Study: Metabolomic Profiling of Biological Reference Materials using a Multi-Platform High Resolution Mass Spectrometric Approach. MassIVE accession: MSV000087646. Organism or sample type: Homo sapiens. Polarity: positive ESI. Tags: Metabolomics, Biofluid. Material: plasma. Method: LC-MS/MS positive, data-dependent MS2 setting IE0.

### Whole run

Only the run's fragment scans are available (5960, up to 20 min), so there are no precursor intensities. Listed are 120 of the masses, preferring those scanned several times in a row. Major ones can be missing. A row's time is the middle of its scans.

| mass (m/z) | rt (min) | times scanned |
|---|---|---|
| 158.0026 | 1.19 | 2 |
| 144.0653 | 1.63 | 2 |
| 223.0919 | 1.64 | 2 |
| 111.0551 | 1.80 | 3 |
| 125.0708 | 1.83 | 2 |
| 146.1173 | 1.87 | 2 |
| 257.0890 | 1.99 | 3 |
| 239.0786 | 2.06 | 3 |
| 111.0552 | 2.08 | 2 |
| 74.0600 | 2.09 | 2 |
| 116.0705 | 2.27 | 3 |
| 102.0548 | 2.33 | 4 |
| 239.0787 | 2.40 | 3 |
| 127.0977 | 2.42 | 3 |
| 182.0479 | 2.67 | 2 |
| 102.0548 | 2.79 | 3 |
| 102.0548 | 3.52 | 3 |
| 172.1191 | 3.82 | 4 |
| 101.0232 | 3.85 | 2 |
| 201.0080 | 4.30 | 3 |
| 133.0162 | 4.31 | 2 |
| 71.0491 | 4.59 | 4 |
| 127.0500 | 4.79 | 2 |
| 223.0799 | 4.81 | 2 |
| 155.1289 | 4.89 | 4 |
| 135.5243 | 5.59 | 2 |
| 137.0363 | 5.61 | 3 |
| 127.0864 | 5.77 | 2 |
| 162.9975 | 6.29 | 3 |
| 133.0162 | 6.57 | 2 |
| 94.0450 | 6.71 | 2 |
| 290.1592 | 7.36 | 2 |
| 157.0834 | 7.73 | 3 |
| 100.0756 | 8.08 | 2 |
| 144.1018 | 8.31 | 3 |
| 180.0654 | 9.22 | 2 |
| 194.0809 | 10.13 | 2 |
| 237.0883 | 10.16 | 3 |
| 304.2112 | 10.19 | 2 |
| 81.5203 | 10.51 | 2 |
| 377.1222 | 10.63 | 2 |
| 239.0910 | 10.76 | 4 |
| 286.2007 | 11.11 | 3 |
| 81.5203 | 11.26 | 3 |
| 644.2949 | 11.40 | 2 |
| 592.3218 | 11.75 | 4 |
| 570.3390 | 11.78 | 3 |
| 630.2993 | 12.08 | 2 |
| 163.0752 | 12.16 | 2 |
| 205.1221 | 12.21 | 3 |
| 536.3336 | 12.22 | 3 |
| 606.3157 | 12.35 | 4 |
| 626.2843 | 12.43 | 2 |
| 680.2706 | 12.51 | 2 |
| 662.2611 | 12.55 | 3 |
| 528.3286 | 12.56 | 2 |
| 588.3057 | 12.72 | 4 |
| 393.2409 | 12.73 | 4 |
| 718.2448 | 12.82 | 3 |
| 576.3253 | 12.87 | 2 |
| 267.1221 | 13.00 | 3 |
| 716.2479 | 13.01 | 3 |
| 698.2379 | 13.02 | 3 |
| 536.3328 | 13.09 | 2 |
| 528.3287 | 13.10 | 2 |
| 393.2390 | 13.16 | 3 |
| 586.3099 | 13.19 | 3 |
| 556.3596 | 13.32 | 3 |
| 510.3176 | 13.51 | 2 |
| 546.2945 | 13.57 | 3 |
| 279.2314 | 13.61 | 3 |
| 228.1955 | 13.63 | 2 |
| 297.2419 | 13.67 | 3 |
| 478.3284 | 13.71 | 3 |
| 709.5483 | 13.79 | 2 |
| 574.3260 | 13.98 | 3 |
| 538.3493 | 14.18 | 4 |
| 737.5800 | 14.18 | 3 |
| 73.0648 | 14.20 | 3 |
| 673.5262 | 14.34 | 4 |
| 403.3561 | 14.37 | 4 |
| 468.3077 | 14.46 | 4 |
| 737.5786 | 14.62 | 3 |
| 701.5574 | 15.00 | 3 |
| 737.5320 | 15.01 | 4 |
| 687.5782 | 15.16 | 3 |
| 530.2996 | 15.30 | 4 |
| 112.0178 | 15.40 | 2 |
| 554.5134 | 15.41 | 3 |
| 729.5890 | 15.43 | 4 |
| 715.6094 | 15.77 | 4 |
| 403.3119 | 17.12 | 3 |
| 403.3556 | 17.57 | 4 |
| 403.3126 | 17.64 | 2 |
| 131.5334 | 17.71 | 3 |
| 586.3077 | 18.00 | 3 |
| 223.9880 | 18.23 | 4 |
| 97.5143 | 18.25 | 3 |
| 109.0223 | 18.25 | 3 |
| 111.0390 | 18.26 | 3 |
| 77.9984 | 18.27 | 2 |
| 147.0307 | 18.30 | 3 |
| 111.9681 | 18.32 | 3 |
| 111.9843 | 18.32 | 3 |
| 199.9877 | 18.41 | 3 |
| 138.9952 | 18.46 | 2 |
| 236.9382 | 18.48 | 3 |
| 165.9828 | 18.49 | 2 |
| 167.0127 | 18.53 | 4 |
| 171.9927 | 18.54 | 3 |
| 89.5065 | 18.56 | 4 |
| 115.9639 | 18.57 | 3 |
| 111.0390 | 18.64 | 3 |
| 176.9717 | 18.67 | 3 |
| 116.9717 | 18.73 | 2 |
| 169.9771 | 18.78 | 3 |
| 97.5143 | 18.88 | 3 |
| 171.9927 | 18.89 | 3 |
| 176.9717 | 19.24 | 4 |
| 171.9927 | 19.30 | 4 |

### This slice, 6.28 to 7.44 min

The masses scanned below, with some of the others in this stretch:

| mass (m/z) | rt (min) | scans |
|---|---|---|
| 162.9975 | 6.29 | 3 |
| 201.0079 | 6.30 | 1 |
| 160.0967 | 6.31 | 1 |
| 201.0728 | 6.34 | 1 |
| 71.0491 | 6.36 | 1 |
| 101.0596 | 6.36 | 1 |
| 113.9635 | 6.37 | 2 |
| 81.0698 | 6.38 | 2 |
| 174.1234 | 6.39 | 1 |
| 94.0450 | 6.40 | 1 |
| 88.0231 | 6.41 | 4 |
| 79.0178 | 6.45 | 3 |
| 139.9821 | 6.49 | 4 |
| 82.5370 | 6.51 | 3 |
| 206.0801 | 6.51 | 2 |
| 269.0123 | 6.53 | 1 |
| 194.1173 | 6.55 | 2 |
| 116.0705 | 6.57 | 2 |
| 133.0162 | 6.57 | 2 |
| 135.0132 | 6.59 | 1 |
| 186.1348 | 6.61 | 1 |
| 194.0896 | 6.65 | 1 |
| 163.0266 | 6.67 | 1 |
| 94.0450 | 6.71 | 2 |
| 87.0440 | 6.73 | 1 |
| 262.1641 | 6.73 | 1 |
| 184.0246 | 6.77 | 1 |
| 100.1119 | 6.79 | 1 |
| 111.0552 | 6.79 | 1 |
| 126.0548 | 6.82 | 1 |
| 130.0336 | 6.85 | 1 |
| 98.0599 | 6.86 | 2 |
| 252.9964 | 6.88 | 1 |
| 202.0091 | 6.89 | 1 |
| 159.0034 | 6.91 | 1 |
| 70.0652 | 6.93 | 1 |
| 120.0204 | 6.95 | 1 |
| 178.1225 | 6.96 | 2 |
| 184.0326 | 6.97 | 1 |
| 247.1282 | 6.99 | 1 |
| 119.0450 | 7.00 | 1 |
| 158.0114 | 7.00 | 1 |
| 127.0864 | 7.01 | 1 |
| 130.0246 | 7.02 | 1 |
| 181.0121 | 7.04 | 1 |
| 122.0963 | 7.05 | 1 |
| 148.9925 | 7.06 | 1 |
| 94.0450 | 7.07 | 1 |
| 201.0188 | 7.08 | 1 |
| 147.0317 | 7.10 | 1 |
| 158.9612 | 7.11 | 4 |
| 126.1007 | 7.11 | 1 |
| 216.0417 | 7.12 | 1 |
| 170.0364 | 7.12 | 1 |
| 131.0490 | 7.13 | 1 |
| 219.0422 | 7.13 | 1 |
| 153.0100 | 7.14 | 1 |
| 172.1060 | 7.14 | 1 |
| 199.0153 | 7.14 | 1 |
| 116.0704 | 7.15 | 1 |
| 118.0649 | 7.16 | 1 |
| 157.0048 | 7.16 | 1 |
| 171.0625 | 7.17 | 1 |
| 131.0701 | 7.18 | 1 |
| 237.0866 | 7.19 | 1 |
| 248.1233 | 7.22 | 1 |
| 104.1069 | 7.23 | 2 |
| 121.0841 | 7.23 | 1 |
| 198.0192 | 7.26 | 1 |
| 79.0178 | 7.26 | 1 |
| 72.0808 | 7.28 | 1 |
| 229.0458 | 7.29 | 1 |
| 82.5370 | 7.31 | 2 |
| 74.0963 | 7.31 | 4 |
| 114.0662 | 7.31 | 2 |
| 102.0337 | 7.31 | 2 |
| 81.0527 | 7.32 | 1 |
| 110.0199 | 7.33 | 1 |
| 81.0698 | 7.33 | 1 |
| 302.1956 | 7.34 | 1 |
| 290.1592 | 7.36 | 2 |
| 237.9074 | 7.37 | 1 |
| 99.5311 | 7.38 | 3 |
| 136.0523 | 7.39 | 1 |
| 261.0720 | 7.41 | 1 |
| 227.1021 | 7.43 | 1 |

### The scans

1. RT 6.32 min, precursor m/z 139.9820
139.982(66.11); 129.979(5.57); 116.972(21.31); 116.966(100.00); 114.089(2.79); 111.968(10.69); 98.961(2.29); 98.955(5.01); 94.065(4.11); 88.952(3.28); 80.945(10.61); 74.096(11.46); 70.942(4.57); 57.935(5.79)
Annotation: Likely inorganic or metal-containing ion. Confidence 0.80.

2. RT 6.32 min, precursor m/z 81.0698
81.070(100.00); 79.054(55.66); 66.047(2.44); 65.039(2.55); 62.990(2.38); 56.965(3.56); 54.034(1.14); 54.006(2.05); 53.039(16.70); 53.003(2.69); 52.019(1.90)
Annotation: The ion is C6H9+.

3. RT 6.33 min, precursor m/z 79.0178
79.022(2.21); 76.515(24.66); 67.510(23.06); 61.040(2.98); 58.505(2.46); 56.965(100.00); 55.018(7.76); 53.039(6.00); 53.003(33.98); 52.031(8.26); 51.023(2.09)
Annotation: The ion is C5H3O+. May be an in-source fragment. Much of the strong signal is not assigned to this ion.

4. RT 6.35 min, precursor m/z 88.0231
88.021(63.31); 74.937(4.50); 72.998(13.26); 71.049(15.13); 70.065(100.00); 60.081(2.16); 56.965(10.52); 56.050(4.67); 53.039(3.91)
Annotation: Unassigned.

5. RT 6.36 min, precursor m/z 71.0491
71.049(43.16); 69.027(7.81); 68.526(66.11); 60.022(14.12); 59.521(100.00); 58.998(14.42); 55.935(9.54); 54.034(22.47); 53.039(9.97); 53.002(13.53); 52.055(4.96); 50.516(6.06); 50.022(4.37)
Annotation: Best ion formula, uncertain: C4H7O+. A better scan would help confirm this. Much of the strong signal is not assigned to this ion.

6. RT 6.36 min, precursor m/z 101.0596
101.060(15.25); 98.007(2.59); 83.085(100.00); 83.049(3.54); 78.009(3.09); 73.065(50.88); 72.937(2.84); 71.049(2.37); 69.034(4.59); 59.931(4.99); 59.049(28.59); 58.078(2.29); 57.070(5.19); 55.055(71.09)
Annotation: C5H9O2+; most likely C5H8O2 as [M+H]+. No structure assigned. Confidence 0.99.
Candidates for C5H8O2 [M+H]+, with the chance of each:
  Methyl methacrylate, C=C(C)C(=O)OC, p=0.26
  Tiglic acid, CC=C(C)C(=O)O, p=0.05
  not listed, p=0.69
Peak assignments:
  55.055 C4H7+ (CH2O2 lost)
  57.070 C4H9+ (CO2 lost)
  59.049 C3H7O+ (C2H2O lost)
  69.034 C4H5O+ (CH4O lost)
  73.065 C4H9O+ (CO lost)
  101.060 C5H9O2+ (precursor)

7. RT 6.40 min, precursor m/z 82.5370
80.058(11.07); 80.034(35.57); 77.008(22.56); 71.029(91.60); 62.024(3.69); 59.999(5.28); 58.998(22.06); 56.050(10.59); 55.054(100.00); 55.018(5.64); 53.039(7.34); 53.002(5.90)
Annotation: Unknown.

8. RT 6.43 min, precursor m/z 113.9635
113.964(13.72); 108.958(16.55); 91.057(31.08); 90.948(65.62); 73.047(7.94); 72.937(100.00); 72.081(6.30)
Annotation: Reads as iron adduct ion (FeC2H4NO+). Confidence 0.97.

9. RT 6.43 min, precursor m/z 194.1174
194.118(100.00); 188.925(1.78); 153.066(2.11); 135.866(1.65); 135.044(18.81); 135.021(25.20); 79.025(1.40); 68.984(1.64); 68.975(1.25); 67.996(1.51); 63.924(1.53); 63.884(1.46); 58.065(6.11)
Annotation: The ion is C11H16NO2+. A better scan would help confirm this.

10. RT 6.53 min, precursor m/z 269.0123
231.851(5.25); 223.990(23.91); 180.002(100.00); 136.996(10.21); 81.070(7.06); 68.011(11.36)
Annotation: Losses from the precursor: CH3NO to 223.990. Formula candidates: C6H6N4NaO7+ 0.13.

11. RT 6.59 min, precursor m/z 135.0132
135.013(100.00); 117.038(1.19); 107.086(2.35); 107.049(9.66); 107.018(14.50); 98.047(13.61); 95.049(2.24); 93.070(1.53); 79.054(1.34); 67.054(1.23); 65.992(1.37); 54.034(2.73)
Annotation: Losses from the precursor: CO to 107.018.

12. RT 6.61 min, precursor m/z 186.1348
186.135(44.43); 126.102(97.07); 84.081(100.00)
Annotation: C7H16N5O+; most likely C7H15N5O as [M+H]+. No structure assigned. Confidence 0.94.
Peak assignments:
  84.081 C5H10N+
  126.102 C6H12N3+ (CH4N2O lost)
  186.135 C7H16N5O+ (precursor)

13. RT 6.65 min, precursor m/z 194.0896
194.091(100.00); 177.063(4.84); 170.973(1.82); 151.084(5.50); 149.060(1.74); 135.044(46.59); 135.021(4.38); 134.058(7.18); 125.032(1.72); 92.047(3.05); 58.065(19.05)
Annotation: Best ion formula, uncertain: C7H13N3NaO2+.

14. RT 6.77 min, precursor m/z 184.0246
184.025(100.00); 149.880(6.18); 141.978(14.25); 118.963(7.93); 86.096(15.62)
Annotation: Likely inorganic or metal-containing ion. Confidence 0.65.

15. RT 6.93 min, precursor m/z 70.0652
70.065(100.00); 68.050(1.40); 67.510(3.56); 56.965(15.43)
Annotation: The ion is C4H8N+. May be an in-source fragment.

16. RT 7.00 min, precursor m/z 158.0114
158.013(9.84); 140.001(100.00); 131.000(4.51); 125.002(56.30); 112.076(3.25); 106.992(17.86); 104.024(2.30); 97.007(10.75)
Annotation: Best ion formula, uncertain: C5H5ClN3O+. Confidence 0.65.
Candidates for C5H4ClN3O [M+H]+, with the chance of each:
  N-[(3-chloropyrazin-2-yl)methylidene]hydroxylamine, ON=Cc1nccnc1Cl, p=0.10
  not listed, p=0.90
Peak assignments:
  131.000 C4H4ClN2O+ (HCN lost)
  140.001 C5H3ClN3+ (H2O lost)
  158.013 C5H5ClN3O+ (precursor)

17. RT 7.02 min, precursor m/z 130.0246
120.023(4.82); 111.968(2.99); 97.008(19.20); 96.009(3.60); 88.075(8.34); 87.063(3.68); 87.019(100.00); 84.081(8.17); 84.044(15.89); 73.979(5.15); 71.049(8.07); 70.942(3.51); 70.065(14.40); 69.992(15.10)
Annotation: C3H4N3O3+; most likely C3H3N3O3 as [M+H]+. No structure assigned. Confidence 0.96.
Candidates for C3H3N3O3 [M+H]+, with the chance of each:
  Cyanuric acid, Oc1nc(O)nc(O)n1, p=0.42
  not listed, p=0.58
Peak assignments:
  69.992 C2NO2+ (CH4N2O lost)
  87.019 C2H3N2O2+ (HNCO lost)

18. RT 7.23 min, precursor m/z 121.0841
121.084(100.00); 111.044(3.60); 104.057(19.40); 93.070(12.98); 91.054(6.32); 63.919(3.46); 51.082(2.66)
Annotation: Best ion formula, uncertain: C8H10N+. What was isolated is the M+1 isotope of that ion.

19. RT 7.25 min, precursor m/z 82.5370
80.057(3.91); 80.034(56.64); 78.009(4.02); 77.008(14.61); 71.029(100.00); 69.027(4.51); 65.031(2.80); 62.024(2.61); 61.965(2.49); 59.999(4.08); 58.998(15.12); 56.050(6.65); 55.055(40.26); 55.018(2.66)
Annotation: No confident match or formula.

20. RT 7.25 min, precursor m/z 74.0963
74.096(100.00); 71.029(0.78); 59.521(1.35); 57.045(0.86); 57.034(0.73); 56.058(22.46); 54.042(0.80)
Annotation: The ion is C4H12N+.

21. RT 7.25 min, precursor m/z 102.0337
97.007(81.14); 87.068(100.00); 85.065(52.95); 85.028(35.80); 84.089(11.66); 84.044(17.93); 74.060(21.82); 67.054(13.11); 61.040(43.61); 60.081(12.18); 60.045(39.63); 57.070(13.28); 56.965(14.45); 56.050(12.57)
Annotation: The ion is C7H4N+. Another ion of the same compound would help confirm this.

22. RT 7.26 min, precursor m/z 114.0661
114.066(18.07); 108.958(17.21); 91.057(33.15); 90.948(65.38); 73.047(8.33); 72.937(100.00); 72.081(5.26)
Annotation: Best ion formula, uncertain: C4H8N3O+. This spectrum alone may not be enough to confirm it. Much of the strong signal is not assigned to this ion.

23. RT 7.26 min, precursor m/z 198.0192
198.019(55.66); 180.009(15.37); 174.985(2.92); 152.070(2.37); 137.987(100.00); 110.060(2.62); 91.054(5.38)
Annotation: Losses from the precursor: H2O to 180.009.

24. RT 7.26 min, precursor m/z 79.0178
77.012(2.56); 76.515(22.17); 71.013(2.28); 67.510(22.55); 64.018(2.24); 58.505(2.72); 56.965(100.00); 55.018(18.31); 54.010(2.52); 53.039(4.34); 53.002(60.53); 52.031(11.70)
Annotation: The ion is C5H3O+. May be an in-source fragment.

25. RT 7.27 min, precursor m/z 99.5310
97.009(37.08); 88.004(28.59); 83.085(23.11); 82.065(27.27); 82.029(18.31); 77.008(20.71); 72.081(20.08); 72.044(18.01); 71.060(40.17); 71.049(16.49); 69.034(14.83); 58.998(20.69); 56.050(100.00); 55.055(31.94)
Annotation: Unknown.

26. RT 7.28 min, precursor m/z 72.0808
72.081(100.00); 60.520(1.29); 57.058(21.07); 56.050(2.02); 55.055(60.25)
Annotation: C4H10N+; most likely C4H9N as [M+H]+. No structure assigned. Confidence 0.92.
Candidates, with the chance of each:
  Pyrrolidine, C1CCNC1 as [M+H]+, p=0.19
  1-amino-2-methylpropan-2-ol, CC(C)(O)CN as [M+H-H2O]+, p=0.05
  not listed, p=0.76
Peak assignments:
  55.055 C4H7+ (NH3 lost)
  72.081 C4H10N+ (precursor)

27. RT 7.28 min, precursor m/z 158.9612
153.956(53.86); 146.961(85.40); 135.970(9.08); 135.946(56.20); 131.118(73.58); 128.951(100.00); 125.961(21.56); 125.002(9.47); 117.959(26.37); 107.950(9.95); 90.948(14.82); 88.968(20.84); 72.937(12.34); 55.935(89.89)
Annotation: Likely inorganic or metal-containing ion. Confidence 0.80.

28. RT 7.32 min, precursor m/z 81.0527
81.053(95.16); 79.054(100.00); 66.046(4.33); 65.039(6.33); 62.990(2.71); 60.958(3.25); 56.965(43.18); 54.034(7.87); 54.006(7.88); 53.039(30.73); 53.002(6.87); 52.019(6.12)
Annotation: No confident match or formula.

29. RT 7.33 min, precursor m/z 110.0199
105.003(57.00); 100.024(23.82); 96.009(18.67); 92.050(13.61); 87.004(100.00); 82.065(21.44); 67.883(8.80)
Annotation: No confident match or formula.

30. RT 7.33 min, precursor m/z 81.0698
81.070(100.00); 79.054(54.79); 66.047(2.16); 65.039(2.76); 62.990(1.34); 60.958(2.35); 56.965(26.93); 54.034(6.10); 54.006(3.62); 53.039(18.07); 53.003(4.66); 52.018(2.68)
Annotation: Best ion formula, uncertain: C6H9+. This spectrum alone may not be enough to confirm it.

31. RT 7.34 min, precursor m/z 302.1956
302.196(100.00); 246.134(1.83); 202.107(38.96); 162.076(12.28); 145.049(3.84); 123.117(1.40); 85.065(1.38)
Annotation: [M+H]+ of C15H27NO5, probably CC1(C)CC(O)CC(C)(C)N1CCOC(=O)CCC(=O)O. Confidence 0.73.
Candidates for C15H27NO5 [M+H]+, with the chance of each:
  CC1(C)CC(O)CC(C)(C)N1CCOC(=O)CCC(=O)O, p=0.73
  not listed, p=0.27
Peak assignments:
  145.049 C6H9O4+ (piece *CCOC(=O)CCC(=O)O)
  162.076 C6H12NO4+
  202.107 C9H16NO4+
  246.134 C11H20NO5+ (C4H8 lost)
  302.196 C15H28NO5+ (precursor)

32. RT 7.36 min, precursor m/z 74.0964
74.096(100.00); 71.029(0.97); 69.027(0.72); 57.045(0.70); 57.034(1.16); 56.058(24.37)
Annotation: The ion is C4H12N+.

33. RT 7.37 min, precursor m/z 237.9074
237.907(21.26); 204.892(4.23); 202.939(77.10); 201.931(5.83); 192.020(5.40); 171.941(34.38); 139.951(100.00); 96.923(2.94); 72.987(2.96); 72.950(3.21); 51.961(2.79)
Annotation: Likely inorganic or metal-containing ion. Confidence 0.80.

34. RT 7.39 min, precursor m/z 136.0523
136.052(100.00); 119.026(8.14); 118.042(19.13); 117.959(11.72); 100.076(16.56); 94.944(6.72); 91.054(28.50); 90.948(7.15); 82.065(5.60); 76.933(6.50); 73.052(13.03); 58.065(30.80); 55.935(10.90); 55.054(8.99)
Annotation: Losses from the precursor: NH3 to 119.026, H2O to 118.042, HCl to 100.076. By mass alone: 100.076 C5H10NO+, 91.054 C7H7+, 58.065 C3H8N+, 55.054 C4H7+.

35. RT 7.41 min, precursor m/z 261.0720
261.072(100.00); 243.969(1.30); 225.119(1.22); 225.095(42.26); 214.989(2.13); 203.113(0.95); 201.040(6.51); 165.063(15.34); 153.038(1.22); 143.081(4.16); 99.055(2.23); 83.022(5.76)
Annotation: Losses from the precursor: HCl to 225.095. By mass alone: 143.081 C6H11N2O2+, 99.055 C4H7N2O+.

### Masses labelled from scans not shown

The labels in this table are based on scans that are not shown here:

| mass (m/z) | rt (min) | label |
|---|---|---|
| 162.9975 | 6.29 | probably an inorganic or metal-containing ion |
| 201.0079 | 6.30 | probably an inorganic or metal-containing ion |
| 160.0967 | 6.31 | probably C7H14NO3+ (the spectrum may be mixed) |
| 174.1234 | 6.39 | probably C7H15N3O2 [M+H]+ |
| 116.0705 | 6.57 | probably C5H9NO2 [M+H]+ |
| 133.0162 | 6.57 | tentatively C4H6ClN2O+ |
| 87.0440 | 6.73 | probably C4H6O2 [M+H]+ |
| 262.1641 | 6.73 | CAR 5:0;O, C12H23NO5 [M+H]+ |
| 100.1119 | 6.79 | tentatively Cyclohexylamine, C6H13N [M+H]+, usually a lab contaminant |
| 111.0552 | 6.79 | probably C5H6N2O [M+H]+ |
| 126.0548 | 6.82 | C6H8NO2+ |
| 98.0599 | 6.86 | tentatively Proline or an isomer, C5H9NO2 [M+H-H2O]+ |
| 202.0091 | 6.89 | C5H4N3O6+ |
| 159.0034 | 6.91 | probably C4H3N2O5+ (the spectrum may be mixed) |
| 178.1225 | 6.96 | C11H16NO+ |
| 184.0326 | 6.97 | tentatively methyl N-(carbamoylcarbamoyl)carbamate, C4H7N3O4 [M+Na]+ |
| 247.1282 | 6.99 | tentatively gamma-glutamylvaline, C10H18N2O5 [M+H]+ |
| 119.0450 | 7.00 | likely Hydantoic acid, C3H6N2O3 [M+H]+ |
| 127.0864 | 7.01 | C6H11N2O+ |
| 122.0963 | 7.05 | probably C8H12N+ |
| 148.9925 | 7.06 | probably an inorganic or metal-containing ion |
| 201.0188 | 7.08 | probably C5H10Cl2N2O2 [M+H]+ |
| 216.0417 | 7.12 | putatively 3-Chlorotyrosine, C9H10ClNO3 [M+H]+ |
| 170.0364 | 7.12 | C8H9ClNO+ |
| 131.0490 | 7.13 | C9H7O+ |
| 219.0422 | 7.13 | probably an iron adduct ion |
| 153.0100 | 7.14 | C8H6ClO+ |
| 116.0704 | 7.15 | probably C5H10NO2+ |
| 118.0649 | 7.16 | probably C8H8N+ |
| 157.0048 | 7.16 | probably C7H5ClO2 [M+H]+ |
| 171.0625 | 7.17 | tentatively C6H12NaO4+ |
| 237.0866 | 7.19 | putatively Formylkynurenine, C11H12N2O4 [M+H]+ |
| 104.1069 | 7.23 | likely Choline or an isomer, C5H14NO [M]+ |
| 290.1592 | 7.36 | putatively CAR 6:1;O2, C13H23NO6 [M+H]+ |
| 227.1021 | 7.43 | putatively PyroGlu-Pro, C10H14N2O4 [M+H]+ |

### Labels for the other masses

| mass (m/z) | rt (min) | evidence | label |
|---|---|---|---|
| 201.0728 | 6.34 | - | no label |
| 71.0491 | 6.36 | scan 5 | tentatively C4H7O+ (the spectrum may be mixed) |
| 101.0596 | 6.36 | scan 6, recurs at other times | probably C5H8O2 [M+H]+ (perhaps background, or a peak's tail) |
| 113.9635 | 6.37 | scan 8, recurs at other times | probably an iron adduct ion (perhaps background, or a peak's tail) |
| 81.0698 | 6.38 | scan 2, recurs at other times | probably C6H9+ (perhaps background, or a peak's tail) |
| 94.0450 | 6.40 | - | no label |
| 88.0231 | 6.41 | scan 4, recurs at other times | no label (perhaps background, or a peak's tail) |
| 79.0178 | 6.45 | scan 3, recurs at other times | probably C5H3O+ (the spectrum may be mixed) (perhaps background, or a peak's tail) |
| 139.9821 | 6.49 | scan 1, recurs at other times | probably an inorganic or metal-containing ion (perhaps background, or a peak's tail) |
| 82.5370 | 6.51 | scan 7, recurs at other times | no label (perhaps background, or a peak's tail) |
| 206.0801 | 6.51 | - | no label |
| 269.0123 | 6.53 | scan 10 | no label |
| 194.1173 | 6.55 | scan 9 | probably C11H16NO2+ |
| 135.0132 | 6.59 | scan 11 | no label |
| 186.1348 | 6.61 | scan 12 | probably C7H15N5O [M+H]+ |
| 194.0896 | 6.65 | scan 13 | tentatively C7H13N3NaO2+ |
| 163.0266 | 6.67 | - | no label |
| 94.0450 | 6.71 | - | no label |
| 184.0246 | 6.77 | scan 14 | probably an inorganic or metal-containing ion |
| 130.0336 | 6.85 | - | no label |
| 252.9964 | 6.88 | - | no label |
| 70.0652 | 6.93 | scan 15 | probably C4H8N+ |
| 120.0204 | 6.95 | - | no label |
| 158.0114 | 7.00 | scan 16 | tentatively C5H5ClN3O+ |
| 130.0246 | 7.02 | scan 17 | probably C3H3N3O3 [M+H]+ |
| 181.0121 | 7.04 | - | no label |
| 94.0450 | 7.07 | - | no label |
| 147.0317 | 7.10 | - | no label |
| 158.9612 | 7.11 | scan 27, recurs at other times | probably an inorganic or metal-containing ion (perhaps background, or a peak's tail) |
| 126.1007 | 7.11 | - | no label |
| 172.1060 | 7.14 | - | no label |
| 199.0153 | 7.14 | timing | probably [M+H-NH3]+ of the molecule that gives 216.0417 (putatively 3-Chlorotyrosine) |
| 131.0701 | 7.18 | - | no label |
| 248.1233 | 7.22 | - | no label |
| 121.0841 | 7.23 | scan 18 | perhaps an isotope peak of C8H10N+ |
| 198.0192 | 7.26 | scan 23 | no label |
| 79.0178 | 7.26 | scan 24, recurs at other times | probably C5H3O+ (perhaps background, or a peak's tail) |
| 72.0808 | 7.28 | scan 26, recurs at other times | probably C4H9N [M+H]+ (perhaps background, or a peak's tail) |
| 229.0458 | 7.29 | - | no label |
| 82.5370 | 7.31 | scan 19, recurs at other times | no label (perhaps background, or a peak's tail) |
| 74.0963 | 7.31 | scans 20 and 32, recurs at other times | probably C4H12N+ (perhaps background, or a peak's tail) |
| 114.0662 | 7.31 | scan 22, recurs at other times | tentatively C4H8N3O+ (the spectrum may be mixed) (perhaps background, or a peak's tail) |
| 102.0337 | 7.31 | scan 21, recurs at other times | probably C7H4N+ (perhaps background, or a peak's tail) |
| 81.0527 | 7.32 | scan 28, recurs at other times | no label (perhaps background, or a peak's tail) |
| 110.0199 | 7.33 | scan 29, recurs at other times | no label (perhaps background, or a peak's tail) |
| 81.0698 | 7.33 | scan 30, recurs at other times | tentatively C6H9+ (perhaps background, or a peak's tail) |
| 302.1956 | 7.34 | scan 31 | likely CC1(C)CC(O)CC(C)(C)N1CCOC(=O)CCC(=O)O, C15H27NO5 [M+H]+, usually a lab contaminant |
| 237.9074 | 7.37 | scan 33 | probably an inorganic or metal-containing ion |
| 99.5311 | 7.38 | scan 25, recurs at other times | no label (perhaps background, or a peak's tail) |
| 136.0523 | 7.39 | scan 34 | no label |
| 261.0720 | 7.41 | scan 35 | no label |

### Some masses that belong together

- At 7.12 min, 2 masses probably come from one molecule, putatively 3-Chlorotyrosine (C9H10ClNO3): 216.0417 [M+H]+ and 199.0153 [M+H-NH3]+.